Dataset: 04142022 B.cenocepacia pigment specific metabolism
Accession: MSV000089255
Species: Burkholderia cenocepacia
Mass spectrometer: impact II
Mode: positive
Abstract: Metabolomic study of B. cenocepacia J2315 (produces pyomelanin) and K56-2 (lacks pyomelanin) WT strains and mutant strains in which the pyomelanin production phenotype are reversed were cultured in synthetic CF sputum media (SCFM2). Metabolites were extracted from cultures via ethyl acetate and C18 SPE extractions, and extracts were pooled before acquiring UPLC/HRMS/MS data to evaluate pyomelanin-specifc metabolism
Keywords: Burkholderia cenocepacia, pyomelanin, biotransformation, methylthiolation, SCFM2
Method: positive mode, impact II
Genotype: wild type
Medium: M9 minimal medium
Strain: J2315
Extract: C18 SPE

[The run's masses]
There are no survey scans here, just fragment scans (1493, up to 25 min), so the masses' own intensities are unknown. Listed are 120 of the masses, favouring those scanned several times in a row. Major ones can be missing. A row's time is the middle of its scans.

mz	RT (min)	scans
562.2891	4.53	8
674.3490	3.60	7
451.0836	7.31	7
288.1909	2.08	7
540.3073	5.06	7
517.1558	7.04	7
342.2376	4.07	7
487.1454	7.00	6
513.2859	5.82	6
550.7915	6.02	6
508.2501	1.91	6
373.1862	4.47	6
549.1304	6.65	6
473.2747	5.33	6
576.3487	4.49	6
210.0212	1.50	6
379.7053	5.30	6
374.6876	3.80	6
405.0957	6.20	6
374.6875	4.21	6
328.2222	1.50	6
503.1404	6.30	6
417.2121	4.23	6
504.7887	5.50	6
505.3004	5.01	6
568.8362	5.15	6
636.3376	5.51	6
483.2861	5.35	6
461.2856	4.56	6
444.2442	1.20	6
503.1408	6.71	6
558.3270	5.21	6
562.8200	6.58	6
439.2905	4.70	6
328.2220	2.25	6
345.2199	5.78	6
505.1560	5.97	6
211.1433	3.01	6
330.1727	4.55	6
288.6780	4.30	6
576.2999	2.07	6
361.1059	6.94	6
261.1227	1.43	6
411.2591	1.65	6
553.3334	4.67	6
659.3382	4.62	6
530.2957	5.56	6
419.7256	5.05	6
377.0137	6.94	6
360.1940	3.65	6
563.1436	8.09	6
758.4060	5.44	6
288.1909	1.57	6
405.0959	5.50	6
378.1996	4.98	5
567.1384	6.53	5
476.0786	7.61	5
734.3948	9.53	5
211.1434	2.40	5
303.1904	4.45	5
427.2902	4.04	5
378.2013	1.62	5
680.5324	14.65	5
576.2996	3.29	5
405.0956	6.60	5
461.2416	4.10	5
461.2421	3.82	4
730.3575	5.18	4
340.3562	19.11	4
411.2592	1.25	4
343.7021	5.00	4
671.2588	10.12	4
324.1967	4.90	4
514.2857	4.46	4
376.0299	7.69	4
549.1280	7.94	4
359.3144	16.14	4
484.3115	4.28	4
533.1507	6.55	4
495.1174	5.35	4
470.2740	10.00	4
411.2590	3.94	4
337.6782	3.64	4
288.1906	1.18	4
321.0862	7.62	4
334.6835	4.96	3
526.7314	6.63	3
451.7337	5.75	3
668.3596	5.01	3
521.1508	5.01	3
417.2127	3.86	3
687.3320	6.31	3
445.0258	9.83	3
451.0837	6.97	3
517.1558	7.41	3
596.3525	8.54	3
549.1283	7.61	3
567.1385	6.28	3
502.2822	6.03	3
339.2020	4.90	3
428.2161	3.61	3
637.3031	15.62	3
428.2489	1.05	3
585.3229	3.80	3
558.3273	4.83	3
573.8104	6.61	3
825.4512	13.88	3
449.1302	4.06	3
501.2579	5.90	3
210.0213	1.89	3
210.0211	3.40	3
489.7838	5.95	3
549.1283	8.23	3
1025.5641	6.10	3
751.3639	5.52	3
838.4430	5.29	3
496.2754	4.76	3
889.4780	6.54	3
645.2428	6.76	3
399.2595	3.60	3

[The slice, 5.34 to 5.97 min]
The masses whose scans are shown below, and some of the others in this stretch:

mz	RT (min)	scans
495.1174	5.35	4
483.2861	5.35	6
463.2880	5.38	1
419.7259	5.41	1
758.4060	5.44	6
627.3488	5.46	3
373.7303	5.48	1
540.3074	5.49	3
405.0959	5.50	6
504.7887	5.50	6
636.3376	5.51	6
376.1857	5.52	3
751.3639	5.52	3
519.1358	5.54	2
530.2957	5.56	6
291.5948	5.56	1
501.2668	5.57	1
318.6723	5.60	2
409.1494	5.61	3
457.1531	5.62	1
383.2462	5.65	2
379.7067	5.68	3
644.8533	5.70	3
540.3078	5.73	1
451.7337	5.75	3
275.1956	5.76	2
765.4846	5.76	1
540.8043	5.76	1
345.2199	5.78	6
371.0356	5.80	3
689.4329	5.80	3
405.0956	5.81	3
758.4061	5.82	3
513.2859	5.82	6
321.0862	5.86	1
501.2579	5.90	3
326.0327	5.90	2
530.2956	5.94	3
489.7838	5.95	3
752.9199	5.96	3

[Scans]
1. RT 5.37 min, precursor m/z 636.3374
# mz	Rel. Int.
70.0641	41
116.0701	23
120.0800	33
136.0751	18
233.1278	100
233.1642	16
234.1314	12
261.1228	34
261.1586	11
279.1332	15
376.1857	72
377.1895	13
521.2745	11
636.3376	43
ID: Likely formula C34H45N5O7 ([M+H]+, ion C34H46N5O7+).
Chance of each structure for C34H45N5O7 [M+H]+:
  CCC(C)C(NC(=O)C(N)Cc1ccccc1)C(=O)N1CCCC1C(=O)NC(Cc1ccc(O)cc1)C(=O)N1CCCC1C(=O)O (in silico), p=7%
  CC(C)CC(NC(=O)C(N)Cc1ccccc1)C(=O)N1CCCC1C(=O)NC(Cc1ccc(O)cc1)C(=O)N1CCCC1C(=O)O (in silico), p=3%
  not listed, p=90%
Annotated peaks:
  70.0641: C4H8N+
  116.0701: C5H10NO2+
  120.0800: C8H10N+
  136.0751: C8H10NO+
  233.1278: C13H17N2O2+
  233.1642: C14H21N2O+
  261.1228: C14H17N2O3+
  261.1586: C15H21N2O2+
  279.1332: C14H19N2O4+
  376.1857: C19H26N3O5+
  521.2745: C29H37N4O5+
  636.3376: C34H46N5O7+ (precursor)

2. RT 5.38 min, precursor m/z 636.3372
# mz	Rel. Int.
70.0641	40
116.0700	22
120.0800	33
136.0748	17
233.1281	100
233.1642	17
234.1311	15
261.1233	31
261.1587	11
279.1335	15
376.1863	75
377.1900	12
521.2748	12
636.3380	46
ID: Likely formula C34H45N5O7 ([M+H]+, ion C34H46N5O7+).
Chance of each structure for C34H45N5O7 [M+H]+:
  CCC(C)C(NC(=O)C(N)Cc1ccccc1)C(=O)N1CCCC1C(=O)NC(Cc1ccc(O)cc1)C(=O)N1CCCC1C(=O)O (in silico), p=7%
  CC(C)CC(NC(=O)C(N)Cc1ccccc1)C(=O)N1CCCC1C(=O)NC(Cc1ccc(O)cc1)C(=O)N1CCCC1C(=O)O (in silico), p=3%
  not listed, p=90%
Annotated peaks:
  70.0641: C4H8N+
  116.0700: C5H10NO2+
  120.0800: C8H10N+
  136.0748: C8H10NO+
  233.1281: C13H17N2O2+
  233.1642: C14H21N2O+
  261.1233: C14H17N2O3+
  261.1587: C15H21N2O2+
  279.1335: C14H19N2O4+
  521.2748: C29H37N4O5+
  636.3380: C34H46N5O7+ (precursor)

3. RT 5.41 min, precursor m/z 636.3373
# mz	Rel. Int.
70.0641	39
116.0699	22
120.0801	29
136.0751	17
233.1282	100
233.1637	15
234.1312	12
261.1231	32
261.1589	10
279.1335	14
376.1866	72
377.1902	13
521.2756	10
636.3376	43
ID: Likely formula C34H45N5O7 ([M+H]+, ion C34H46N5O7+).
Chance of each structure for C34H45N5O7 [M+H]+:
  CCC(C)C(NC(=O)C(N)Cc1ccccc1)C(=O)N1CCCC1C(=O)NC(Cc1ccc(O)cc1)C(=O)N1CCCC1C(=O)O (in silico), p=7%
  CC(C)CC(NC(=O)C(N)Cc1ccccc1)C(=O)N1CCCC1C(=O)NC(Cc1ccc(O)cc1)C(=O)N1CCCC1C(=O)O (in silico), p=3%
  not listed, p=90%
Annotated peaks:
  70.0641: C4H8N+
  116.0699: C5H10NO2+
  120.0801: C8H10N+
  136.0751: C8H10NO+
  233.1282: C13H17N2O2+
  233.1637: C14H21N2O+
  261.1231: C14H17N2O3+
  261.1589: C15H21N2O2+
  279.1335: C14H19N2O4+
  636.3376: C34H46N5O7+ (precursor)

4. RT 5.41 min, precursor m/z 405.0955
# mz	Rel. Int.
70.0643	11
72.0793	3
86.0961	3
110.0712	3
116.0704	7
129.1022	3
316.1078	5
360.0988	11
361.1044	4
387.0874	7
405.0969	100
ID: Formula only (level 4): C15H14FN8O3P, [M+H]+.
Annotated peaks:
  70.0643: C4H8N+
  405.0969: C15H15FN8O3P+ (precursor)

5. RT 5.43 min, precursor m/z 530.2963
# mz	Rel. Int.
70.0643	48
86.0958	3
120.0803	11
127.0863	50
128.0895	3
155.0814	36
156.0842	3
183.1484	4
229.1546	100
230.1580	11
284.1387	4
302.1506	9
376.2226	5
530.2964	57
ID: Likely formula C27H39N5O6 ([M+H]+, ion C27H40N5O6+). Likely class: Polypeptides.
Chance of each structure for C27H39N5O6 [M+H]+:
  CCC(C)C(NC(=O)C1CCCN1C(=O)C(Cc1ccccc1)NC(=O)C1CCCN1C(=O)CN)C(=O)O, p=49%
  CC(C)CC(NC(=O)C1CCCN1C(=O)C(Cc1ccccc1)NC(=O)C1CCCN1C(=O)CN)C(=O)O, p=21%
  not listed, p=30%
Annotated peaks:
  70.0643: C4H8N+
  120.0803: C8H10N+
  127.0863: C6H11N2O+
  155.0814: C7H11N2O2+
  183.1484: C10H19N2O+
  229.1546: C11H21N2O3+
  376.2226: C20H30N3O4+
  530.2964: C27H40N5O6+ (precursor)

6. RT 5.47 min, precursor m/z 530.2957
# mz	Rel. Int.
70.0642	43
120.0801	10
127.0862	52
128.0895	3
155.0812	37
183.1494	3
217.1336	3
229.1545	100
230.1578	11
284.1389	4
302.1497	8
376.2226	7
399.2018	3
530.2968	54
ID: Likely formula C27H39N5O6 ([M+H]+, ion C27H40N5O6+).
Chance of each structure for C27H39N5O6 [M+H]+:
  CCC(C)C(NC(=O)C1CCCN1C(=O)C(Cc1ccccc1)NC(=O)C1CCCN1C(=O)CN)C(=O)O, p=49%
  CC(C)CC(NC(=O)C1CCCN1C(=O)C(Cc1ccccc1)NC(=O)C1CCCN1C(=O)CN)C(=O)O, p=21%
  not listed, p=30%
Annotated peaks:
  70.0642: C4H8N+
  120.0801: C8H10N+
  127.0862: C6H11N2O+
  155.0812: C7H11N2O2+
  229.1545: C11H21N2O3+
  376.2226: C20H30N3O4+
  530.2968: C27H40N5O6+ (precursor)

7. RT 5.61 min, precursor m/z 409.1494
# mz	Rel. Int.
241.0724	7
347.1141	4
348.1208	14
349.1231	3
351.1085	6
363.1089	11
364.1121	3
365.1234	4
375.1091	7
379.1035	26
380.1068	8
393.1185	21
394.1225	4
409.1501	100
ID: Formula only (level 4): C21H20N4O5, [M+H]+.
Annotated peaks:
  241.0724: C14H11NO3+•
  365.1234: C19H17N4O4+ (loss of C2H4O)
  379.1035: C19H15N4O5+ (loss of C2H6)
  393.1185: C20H17N4O5+ (loss of CH4)
  409.1501: C21H21N4O5+ (precursor)

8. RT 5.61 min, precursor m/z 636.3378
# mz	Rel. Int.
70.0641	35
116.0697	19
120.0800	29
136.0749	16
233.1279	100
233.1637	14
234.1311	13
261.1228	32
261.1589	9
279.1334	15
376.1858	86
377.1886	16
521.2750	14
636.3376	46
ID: Likely formula C34H45N5O7 ([M+H]+, ion C34H46N5O7+).
Chance of each structure for C34H45N5O7 [M+H]+:
  CCC(C)C(NC(=O)C(N)Cc1ccccc1)C(=O)N1CCCC1C(=O)NC(Cc1ccc(O)cc1)C(=O)N1CCCC1C(=O)O (in silico), p=7%
  CC(C)CC(NC(=O)C(N)Cc1ccccc1)C(=O)N1CCCC1C(=O)NC(Cc1ccc(O)cc1)C(=O)N1CCCC1C(=O)O (in silico), p=3%
  not listed, p=90%
Annotated peaks:
  70.0641: C4H8N+
  116.0697: C5H10NO2+
  120.0800: C8H10N+
  136.0749: C8H10NO+
  233.1279: C13H17N2O2+
  233.1637: C14H21N2O+
  261.1228: C14H17N2O3+
  261.1589: C15H21N2O2+
  279.1334: C14H19N2O4+
  376.1858: C19H26N3O5+
  521.2750: C29H37N4O5+
  636.3376: C34H46N5O7+ (precursor)

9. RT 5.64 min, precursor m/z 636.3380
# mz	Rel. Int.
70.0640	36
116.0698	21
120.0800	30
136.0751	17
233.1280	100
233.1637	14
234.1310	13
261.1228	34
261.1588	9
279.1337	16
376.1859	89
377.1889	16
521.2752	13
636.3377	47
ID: Likely formula C34H45N5O7 ([M+H]+, ion C34H46N5O7+).
Chance of each structure for C34H45N5O7 [M+H]+:
  CCC(C)C(NC(=O)C(N)Cc1ccccc1)C(=O)N1CCCC1C(=O)NC(Cc1ccc(O)cc1)C(=O)N1CCCC1C(=O)O (in silico), p=7%
  CC(C)CC(NC(=O)C(N)Cc1ccccc1)C(=O)N1CCCC1C(=O)NC(Cc1ccc(O)cc1)C(=O)N1CCCC1C(=O)O (in silico), p=3%
  not listed, p=90%
Annotated peaks:
  70.0640: C4H8N+
  116.0698: C5H10NO2+
  120.0800: C8H10N+
  136.0751: C8H10NO+
  233.1280: C13H17N2O2+
  233.1637: C14H21N2O+
  261.1228: C14H17N2O3+
  261.1588: C15H21N2O2+
  279.1337: C14H19N2O4+
  376.1859: C19H26N3O5+
  636.3377: C34H46N5O7+ (precursor)

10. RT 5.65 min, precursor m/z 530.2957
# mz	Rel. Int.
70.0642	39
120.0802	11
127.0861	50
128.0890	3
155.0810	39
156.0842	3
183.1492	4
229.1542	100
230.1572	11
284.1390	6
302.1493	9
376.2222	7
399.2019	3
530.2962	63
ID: Likely formula C27H39N5O6 ([M+H]+, ion C27H40N5O6+). Likely class: Polypeptides.
Chance of each structure for C27H39N5O6 [M+H]+:
  CCC(C)C(NC(=O)C1CCCN1C(=O)C(Cc1ccccc1)NC(=O)C1CCCN1C(=O)CN)C(=O)O, p=49%
  CC(C)CC(NC(=O)C1CCCN1C(=O)C(Cc1ccccc1)NC(=O)C1CCCN1C(=O)CN)C(=O)O, p=21%
  not listed, p=30%
Annotated peaks:
  70.0642: C4H8N+
  120.0802: C8H10N+
  127.0861: C6H11N2O+
  155.0810: C7H11N2O2+
  229.1542: C11H21N2O3+
  284.1390: C16H18N3O2+
  302.1493: C16H20N3O3+
  376.2222: C20H30N3O4+
  530.2962: C27H40N5O6+ (precursor)

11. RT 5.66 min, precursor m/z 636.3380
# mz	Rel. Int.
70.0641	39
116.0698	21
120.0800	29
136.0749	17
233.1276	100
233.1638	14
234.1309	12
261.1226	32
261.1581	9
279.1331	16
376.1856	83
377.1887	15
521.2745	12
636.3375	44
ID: Likely formula C34H45N5O7 ([M+H]+, ion C34H46N5O7+).
Chance of each structure for C34H45N5O7 [M+H]+:
  CCC(C)C(NC(=O)C(N)Cc1ccccc1)C(=O)N1CCCC1C(=O)NC(Cc1ccc(O)cc1)C(=O)N1CCCC1C(=O)O (in silico), p=7%
  CC(C)CC(NC(=O)C(N)Cc1ccccc1)C(=O)N1CCCC1C(=O)NC(Cc1ccc(O)cc1)C(=O)N1CCCC1C(=O)O (in silico), p=3%
  not listed, p=90%
Annotated peaks:
  70.0641: C4H8N+
  116.0698: C5H10NO2+
  120.0800: C8H10N+
  136.0749: C8H10NO+
  233.1276: C13H17N2O2+
  233.1638: C14H21N2O+
  261.1226: C14H17N2O3+
  261.1581: C15H21N2O2+
  279.1331: C14H19N2O4+
  376.1856: C19H26N3O5+
  521.2745: C29H37N4O5+
  636.3375: C34H46N5O7+ (precursor)

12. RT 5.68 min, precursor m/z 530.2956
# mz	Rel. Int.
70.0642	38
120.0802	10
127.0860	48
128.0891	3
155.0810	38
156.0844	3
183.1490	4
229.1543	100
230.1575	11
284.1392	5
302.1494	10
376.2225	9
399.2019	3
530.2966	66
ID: Likely formula C27H39N5O6 ([M+H]+, ion C27H40N5O6+). Likely class: Polypeptides.
Chance of each structure for C27H39N5O6 [M+H]+:
  CCC(C)C(NC(=O)C1CCCN1C(=O)C(Cc1ccccc1)NC(=O)C1CCCN1C(=O)CN)C(=O)O, p=49%
  CC(C)CC(NC(=O)C1CCCN1C(=O)C(Cc1ccccc1)NC(=O)C1CCCN1C(=O)CN)C(=O)O, p=21%
  not listed, p=30%
Annotated peaks:
  70.0642: C4H8N+
  120.0802: C8H10N+
  127.0860: C6H11N2O+
  155.0810: C7H11N2O2+
  229.1543: C11H21N2O3+
  284.1392: C16H18N3O2+
  302.1494: C16H20N3O3+
  376.2225: C20H30N3O4+
  530.2966: C27H40N5O6+ (precursor)

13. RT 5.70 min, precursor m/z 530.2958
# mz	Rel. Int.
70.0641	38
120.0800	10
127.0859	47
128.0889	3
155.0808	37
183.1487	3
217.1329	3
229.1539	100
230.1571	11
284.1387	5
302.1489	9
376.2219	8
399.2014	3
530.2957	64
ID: Likely formula C27H39N5O6 ([M+H]+, ion C27H40N5O6+). Likely class: Polypeptides.
Chance of each structure for C27H39N5O6 [M+H]+:
  CCC(C)C(NC(=O)C1CCCN1C(=O)C(Cc1ccccc1)NC(=O)C1CCCN1C(=O)CN)C(=O)O, p=49%
  CC(C)CC(NC(=O)C1CCCN1C(=O)C(Cc1ccccc1)NC(=O)C1CCCN1C(=O)CN)C(=O)O, p=21%
  not listed, p=30%
Annotated peaks:
  70.0641: C4H8N+
  120.0800: C8H10N+
  127.0859: C6H11N2O+
  155.0808: C7H11N2O2+
  229.1539: C11H21N2O3+
  284.1387: C16H18N3O2+
  302.1489: C16H20N3O3+
  376.2219: C20H30N3O4+
  530.2957: C27H40N5O6+ (precursor)

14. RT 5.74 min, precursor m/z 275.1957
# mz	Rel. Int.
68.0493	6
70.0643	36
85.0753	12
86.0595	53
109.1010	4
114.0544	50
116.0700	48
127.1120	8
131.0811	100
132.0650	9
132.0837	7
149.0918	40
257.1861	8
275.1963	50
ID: Likely formula C13H26N2O4 ([M+H]+, ion C13H27N2O4+). Likely class: Carboxylic acids and derivatives.
Chance of each structure for C13H26N2O4 [M+H]+:
  CCCCCCCC(=O)N(O)CCCC(N)C(=O)O (in silico), p=13%
  not listed, p=87%
Annotated peaks:
  68.0493: C4H6N+
  70.0643: C4H8N+
  85.0753: C4H9N2+
  86.0595: C4H8NO+
  109.1010: C8H13+
  114.0544: C5H8NO2+
  116.0700: C5H10NO2+
  127.1120: C8H15O+
  131.0811: C5H11N2O2+
  132.0650: C5H10NO3+
  149.0918: C5H13N2O3+
  275.1963: C13H27N2O4+ (precursor)

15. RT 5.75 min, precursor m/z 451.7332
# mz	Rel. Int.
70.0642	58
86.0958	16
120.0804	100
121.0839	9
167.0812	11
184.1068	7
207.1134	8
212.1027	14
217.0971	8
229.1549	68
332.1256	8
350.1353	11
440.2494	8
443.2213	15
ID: By mass alone: 167.0812 C8H11N2O2+, 120.0804 C8H10N+, 86.0958 C5H12N+, 70.0642 C4H8N+. Commonly read as 120.0804 (phenylalanine immonium), 86.0958 (leucine or isoleucine immonium), 70.0642 (proline immonium), though other structures fit.

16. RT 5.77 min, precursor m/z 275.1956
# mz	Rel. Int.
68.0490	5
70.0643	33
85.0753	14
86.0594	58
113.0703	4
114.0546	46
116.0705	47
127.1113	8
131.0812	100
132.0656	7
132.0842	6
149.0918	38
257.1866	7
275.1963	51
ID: Likely formula C13H26N2O4 ([M+H]+, ion C13H27N2O4+).
Chance of each structure for C13H26N2O4 [M+H]+:
  CCCCCCCC(=O)N(O)CCCC(N)C(=O)O (in silico), p=13%
  not listed, p=87%
Annotated peaks:
  68.0490: C4H6N+
  70.0643: C4H8N+
  85.0753: C4H9N2+
  86.0594: C4H8NO+
  114.0546: C5H8NO2+
  116.0705: C5H10NO2+
  127.1113: C8H15O+
  131.0812: C5H11N2O2+
  132.0656: C5H10NO3+
  149.0918: C5H13N2O3+
  275.1963: C13H27N2O4+ (precursor)

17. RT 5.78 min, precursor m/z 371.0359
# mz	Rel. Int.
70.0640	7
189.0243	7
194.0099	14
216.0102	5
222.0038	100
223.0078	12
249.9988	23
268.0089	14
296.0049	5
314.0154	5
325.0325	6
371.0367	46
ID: Formula candidates: C10H13N4NaO8P+, score 0.18.

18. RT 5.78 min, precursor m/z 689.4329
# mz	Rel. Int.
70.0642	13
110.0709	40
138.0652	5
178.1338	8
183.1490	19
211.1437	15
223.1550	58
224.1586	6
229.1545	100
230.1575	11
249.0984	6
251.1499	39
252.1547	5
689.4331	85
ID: [M+H]+ of C34H56N8O7; a weak lead is CC(C)CC(NC(=O)C1CCCN1C(=O)C(CC(C)C)NC(=O)C1CCCN1C(=O)C(CC(C)C)NC(=O)C(N)Cc1cnc[nH]1)C(=O)O or something close to it.
Chance of each structure for C34H56N8O7 [M+H]+:
  CC(C)CC(NC(=O)C1CCCN1C(=O)C(CC(C)C)NC(=O)C1CCCN1C(=O)C(CC(C)C)NC(=O)C(N)Cc1cnc[nH]1)C(=O)O, p=31%
  CC(C)CC(N)C(=O)NC(Cc1cnc[nH]1)C(=O)NC(CC(C)C)C(=O)N1CCCC1C(=O)NC(CC(C)C)C(=O)N1CCCC1C(=O)O, p=4%
  not listed, p=65%
Annotated peaks:
  70.0642: C4H8N+
  110.0709: C5H8N3+
  138.0652: C6H8N3O+
  178.1338: C10H16N3+
  183.1490: C10H19N2O+
  211.1437: C11H19N2O2+
  223.1550: C11H19N4O+
  229.1545: C11H21N2O3+
  251.1499: C12H19N4O2+
  689.4331: C34H57N8O7+ (precursor)

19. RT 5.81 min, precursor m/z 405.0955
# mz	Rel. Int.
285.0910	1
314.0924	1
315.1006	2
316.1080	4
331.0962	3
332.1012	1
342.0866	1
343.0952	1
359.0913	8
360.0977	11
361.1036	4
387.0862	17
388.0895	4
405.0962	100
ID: Composition C23H17O7+; not identified further.
Annotated peaks:
  285.0910: C20H13O2+
  315.1006: C21H15O3+ (loss of C2H2O4)
  316.1080: C21H16O3+•
  331.0962: C21H15O4+ (loss of C2H2O3)
  343.0952: C22H15O4+ (loss of CH2O3)
  359.0913: C22H15O5+ (loss of CH2O2)
  360.0977: C22H16O5+•
  387.0862: C23H15O6+ (loss of H2O)
  405.0962: C23H17O7+ (precursor)

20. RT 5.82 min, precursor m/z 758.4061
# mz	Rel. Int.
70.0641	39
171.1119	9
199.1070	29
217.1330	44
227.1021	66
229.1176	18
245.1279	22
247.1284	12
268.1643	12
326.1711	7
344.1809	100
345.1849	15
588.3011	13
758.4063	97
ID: Likely formula C37H55N7O10 ([M+H]+, ion C37H56N7O10+). Likely class: Carboxylic acids and derivatives.
Chance of each structure for C37H55N7O10 [M+H]+:
  CC(NC(=O)C(N)C(C)C)C(=O)N1CCCC1C(=O)NC(Cc1ccccc1)C(=O)N1CCCC1C(=O)NC(CCC(=O)O)C(=O)NC(C(=O)O)C(C)C (in silico), p=22%
  not listed, p=78%
Annotated peaks:
  70.0641: C4H8N+
  171.1119: C8H15N2O2+
  199.1070: C9H15N2O3+
  217.1330: C13H17N2O+
  229.1176: C10H17N2O4+
  245.1279: C14H17N2O2+
  268.1643: C13H22N3O3+
  588.3011: C29H42N5O8+
  758.4063: C37H56N7O10+ (precursor)

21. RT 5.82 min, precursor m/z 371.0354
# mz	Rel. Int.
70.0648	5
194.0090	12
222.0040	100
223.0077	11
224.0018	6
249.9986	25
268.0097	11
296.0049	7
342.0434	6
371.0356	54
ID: By mass alone: 70.0648 C4H8N+. Formula candidates: C10H13N4NaO8P+, score 0.22.

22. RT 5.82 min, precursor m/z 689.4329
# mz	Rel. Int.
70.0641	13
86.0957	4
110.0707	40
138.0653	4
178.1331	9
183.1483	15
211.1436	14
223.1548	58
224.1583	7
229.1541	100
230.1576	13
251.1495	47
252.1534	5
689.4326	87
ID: [M+H]+ of C34H56N8O7; a weak lead is CC(C)CC(NC(=O)C1CCCN1C(=O)C(CC(C)C)NC(=O)C1CCCN1C(=O)C(CC(C)C)NC(=O)C(N)Cc1cnc[nH]1)C(=O)O or something close to it.
Chance of each structure for C34H56N8O7 [M+H]+:
  CC(C)CC(NC(=O)C1CCCN1C(=O)C(CC(C)C)NC(=O)C1CCCN1C(=O)C(CC(C)C)NC(=O)C(N)Cc1cnc[nH]1)C(=O)O, p=31%
  CC(C)CC(N)C(=O)NC(Cc1cnc[nH]1)C(=O)NC(CC(C)C)C(=O)N1CCCC1C(=O)NC(CC(C)C)C(=O)N1CCCC1C(=O)O, p=4%
  not listed, p=65%
Annotated peaks:
  70.0641: C4H8N+
  110.0707: C5H8N3+
  178.1331: C10H16N3+
  183.1483: C10H19N2O+
  211.1436: C11H19N2O2+
  223.1548: C11H19N4O+
  229.1541: C11H21N2O3+
  251.1495: C12H19N4O2+
  689.4326: C34H57N8O7+ (precursor)

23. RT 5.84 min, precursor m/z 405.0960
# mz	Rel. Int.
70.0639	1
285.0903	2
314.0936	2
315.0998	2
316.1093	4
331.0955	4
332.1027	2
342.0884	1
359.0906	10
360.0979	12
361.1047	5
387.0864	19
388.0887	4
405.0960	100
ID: Likely formula C23H16O7 ([M+H]+, ion C23H17O7+).
Chance of each structure for C23H16O7 [M+H]+:
  Cc1c(O)c(C)c(C(=O)O)c2c1Oc1cc(O)ccc1C21OC(=O)c2ccccc21, p=8%
  Cc1c(O)ccc2c1Oc1c(ccc(O)c1C)C21OC(=O)c2c(C(=O)O)cccc21, p=4%
  Cc1c(C)c2c(c(C(=O)O)c1O)Oc1cc(O)ccc1C21OC(=O)c2ccccc21, p=3%
  not listed, p=85%
Annotated peaks:
  285.0903: C20H13O2+
  315.0998: C21H15O3+ (loss of C2H2O4)
  316.1093: C21H16O3+•
  331.0955: C21H15O4+ (loss of C2H2O3)
  359.0906: C22H15O5+ (loss of CH2O2)
  360.0979: C22H16O5+•
  361.1047: C22H17O5+ (loss of CO2)
  387.0864: C23H15O6+ (loss of H2O)
  405.0960: C23H17O7+ (precursor)

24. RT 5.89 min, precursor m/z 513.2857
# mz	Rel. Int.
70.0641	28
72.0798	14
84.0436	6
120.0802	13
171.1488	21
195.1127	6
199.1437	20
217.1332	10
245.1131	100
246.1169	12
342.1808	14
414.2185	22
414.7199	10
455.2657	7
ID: By mass alone: 171.1488 C9H19N2O+, 120.0802 C8H10N+, 84.0436 C4H6NO+, 72.0798 C4H10N+.

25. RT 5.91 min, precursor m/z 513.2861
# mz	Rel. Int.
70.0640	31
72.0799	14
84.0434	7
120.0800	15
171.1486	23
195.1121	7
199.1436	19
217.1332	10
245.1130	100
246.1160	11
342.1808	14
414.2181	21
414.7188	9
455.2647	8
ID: By mass alone: 171.1486 C9H19N2O+, 120.0800 C8H10N+, 84.0434 C4H6NO+, 72.0799 C4H10N+.

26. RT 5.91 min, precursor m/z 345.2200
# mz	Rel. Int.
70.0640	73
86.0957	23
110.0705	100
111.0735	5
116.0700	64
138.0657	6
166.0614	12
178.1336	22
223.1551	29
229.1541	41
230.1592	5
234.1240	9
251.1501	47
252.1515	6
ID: By mass alone: 138.0657 C6H8N3O+, 116.0700 C5H10NO2+, 110.0705 C5H8N3+, 86.0957 C5H12N+. Commonly read as 110.0705 (histidine immonium), 86.0957 (leucine or isoleucine immonium), though other structures fit.

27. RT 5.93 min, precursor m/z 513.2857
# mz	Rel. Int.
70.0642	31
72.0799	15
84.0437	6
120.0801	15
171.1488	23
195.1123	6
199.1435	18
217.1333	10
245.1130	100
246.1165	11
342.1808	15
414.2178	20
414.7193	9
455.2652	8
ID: By mass alone: 171.1488 C9H19N2O+, 120.0801 C8H10N+, 84.0437 C4H6NO+, 72.0799 C4H10N+, 70.0642 C4H8N+. Commonly read as 70.0642 (proline immonium), though other structures fit.

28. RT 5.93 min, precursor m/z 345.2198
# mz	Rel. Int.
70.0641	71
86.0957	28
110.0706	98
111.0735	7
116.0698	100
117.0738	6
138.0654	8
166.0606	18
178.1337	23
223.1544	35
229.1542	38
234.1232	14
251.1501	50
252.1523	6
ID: By mass alone: 138.0654 C6H8N3O+, 116.0698 C5H10NO2+, 110.0706 C5H8N3+, 86.0957 C5H12N+. Commonly read as 110.0706 (histidine immonium), 86.0957 (leucine or isoleucine immonium), though other structures fit.

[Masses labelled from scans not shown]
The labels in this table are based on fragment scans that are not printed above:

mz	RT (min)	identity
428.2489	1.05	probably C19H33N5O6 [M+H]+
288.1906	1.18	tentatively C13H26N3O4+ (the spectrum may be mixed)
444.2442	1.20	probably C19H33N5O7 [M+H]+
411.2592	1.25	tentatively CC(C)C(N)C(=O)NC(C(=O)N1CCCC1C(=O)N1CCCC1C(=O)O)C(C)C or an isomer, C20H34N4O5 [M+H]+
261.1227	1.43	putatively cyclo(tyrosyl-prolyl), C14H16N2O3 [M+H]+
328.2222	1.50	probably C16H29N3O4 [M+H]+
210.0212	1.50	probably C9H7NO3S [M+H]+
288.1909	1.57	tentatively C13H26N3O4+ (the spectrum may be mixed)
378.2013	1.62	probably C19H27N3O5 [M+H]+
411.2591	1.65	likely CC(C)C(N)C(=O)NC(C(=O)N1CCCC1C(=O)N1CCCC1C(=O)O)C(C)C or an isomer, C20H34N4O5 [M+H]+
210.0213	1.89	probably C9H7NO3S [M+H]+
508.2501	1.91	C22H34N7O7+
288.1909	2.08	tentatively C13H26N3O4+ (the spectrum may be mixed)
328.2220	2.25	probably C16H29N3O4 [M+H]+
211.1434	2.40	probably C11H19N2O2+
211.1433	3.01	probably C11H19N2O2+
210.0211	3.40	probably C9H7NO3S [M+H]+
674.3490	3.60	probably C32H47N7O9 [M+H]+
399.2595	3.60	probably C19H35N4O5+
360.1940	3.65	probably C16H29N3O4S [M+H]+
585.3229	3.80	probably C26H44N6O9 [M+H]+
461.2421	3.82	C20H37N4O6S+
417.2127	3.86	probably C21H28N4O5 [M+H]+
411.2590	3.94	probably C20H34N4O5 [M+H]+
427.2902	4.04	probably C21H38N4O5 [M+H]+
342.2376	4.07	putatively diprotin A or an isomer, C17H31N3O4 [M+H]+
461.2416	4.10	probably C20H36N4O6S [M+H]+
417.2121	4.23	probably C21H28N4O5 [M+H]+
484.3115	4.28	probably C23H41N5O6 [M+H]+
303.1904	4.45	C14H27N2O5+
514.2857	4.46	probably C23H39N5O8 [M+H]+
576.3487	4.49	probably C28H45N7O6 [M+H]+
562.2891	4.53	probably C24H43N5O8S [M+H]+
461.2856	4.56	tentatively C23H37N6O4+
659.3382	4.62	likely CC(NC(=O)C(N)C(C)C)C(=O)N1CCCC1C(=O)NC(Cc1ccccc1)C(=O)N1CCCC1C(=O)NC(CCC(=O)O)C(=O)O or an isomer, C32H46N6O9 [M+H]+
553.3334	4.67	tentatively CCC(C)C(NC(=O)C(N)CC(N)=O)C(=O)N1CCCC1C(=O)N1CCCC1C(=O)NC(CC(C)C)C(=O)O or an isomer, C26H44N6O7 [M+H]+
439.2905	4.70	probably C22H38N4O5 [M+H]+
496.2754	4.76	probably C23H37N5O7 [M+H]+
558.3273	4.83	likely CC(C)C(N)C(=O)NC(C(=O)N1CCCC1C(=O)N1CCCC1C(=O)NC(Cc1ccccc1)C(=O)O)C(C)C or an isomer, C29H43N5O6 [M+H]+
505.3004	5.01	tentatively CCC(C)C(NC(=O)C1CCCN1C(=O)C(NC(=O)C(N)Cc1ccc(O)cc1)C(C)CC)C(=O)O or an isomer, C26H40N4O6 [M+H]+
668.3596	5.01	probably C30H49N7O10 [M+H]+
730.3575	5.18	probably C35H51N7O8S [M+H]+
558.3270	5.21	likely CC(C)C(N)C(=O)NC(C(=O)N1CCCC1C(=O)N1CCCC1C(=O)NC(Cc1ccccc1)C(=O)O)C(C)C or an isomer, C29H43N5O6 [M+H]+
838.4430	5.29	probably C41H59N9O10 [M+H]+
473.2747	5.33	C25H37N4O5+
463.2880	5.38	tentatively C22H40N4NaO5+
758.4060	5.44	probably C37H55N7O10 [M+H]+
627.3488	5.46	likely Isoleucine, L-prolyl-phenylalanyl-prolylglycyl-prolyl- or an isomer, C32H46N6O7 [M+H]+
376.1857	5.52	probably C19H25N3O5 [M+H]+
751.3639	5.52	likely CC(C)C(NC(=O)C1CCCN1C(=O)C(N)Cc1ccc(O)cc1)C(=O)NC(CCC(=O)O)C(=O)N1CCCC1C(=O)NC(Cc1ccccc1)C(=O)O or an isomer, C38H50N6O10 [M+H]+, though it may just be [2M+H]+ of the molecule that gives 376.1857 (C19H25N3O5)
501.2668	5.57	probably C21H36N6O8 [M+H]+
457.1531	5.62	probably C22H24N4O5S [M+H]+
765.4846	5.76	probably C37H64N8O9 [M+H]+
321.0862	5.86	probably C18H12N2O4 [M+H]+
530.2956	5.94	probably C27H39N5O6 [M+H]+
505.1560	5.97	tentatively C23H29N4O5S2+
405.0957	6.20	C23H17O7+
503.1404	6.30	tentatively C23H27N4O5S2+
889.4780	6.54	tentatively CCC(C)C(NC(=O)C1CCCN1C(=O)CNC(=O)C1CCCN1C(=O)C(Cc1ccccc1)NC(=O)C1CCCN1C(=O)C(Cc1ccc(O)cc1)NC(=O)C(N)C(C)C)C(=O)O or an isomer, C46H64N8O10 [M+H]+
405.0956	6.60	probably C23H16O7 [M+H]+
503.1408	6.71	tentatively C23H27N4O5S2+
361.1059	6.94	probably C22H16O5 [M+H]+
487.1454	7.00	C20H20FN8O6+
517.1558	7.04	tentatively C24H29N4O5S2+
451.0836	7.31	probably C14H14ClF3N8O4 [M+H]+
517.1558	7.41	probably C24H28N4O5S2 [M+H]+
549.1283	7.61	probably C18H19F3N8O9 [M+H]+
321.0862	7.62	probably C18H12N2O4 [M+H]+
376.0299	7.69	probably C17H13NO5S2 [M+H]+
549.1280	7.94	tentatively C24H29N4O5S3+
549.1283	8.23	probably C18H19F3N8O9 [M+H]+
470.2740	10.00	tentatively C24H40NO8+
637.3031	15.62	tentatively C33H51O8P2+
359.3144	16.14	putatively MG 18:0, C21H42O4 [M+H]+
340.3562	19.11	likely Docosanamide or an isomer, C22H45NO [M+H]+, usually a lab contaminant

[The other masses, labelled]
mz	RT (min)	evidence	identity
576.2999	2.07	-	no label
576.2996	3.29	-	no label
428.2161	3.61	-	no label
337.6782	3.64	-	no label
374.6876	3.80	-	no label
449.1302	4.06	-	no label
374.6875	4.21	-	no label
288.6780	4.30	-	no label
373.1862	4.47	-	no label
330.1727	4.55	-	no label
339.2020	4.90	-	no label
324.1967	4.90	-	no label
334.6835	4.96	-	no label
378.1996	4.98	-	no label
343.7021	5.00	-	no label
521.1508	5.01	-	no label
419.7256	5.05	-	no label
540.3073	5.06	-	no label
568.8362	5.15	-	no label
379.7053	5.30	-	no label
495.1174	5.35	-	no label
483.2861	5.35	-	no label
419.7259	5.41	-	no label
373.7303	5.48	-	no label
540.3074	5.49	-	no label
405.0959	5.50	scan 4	probably C15H14FN8O3P [M+H]+
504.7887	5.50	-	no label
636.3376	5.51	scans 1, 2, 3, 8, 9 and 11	probably C34H45N5O7 [M+H]+
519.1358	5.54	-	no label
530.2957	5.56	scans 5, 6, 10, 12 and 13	probably C27H39N5O6 [M+H]+
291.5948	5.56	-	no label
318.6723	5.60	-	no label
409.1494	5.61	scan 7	probably C21H20N4O5 [M+H]+
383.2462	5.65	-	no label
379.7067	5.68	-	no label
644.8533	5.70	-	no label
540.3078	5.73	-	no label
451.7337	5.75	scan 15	no label
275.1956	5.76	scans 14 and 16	probably C13H26N2O4 [M+H]+
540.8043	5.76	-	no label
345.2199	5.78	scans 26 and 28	no label
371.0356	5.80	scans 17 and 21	no label
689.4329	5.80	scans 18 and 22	tentatively CC(C)CC(NC(=O)C1CCCN1C(=O)C(CC(C)C)NC(=O)C1CCCN1C(=O)C(CC(C)C)NC(=O)C(N)Cc1cnc[nH]1)C(=O)O or an isomer, C34H56N8O7 [M+H]+
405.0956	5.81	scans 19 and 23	probably C23H16O7 [M+H]+
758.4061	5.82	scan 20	probably C37H55N7O10 [M+H]+
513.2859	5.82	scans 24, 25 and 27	no label
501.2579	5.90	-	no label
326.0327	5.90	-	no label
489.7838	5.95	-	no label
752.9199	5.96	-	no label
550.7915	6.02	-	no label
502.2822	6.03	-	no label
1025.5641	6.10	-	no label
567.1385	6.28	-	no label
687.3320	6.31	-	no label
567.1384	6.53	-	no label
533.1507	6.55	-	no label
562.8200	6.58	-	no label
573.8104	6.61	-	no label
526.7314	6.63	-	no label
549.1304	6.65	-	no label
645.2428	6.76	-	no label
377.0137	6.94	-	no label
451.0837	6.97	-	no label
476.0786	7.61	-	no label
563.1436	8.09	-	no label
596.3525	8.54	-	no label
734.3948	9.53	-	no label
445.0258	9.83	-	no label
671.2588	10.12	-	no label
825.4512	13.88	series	likely an ethoxylated polymer, one of a series with steps of C2H4O
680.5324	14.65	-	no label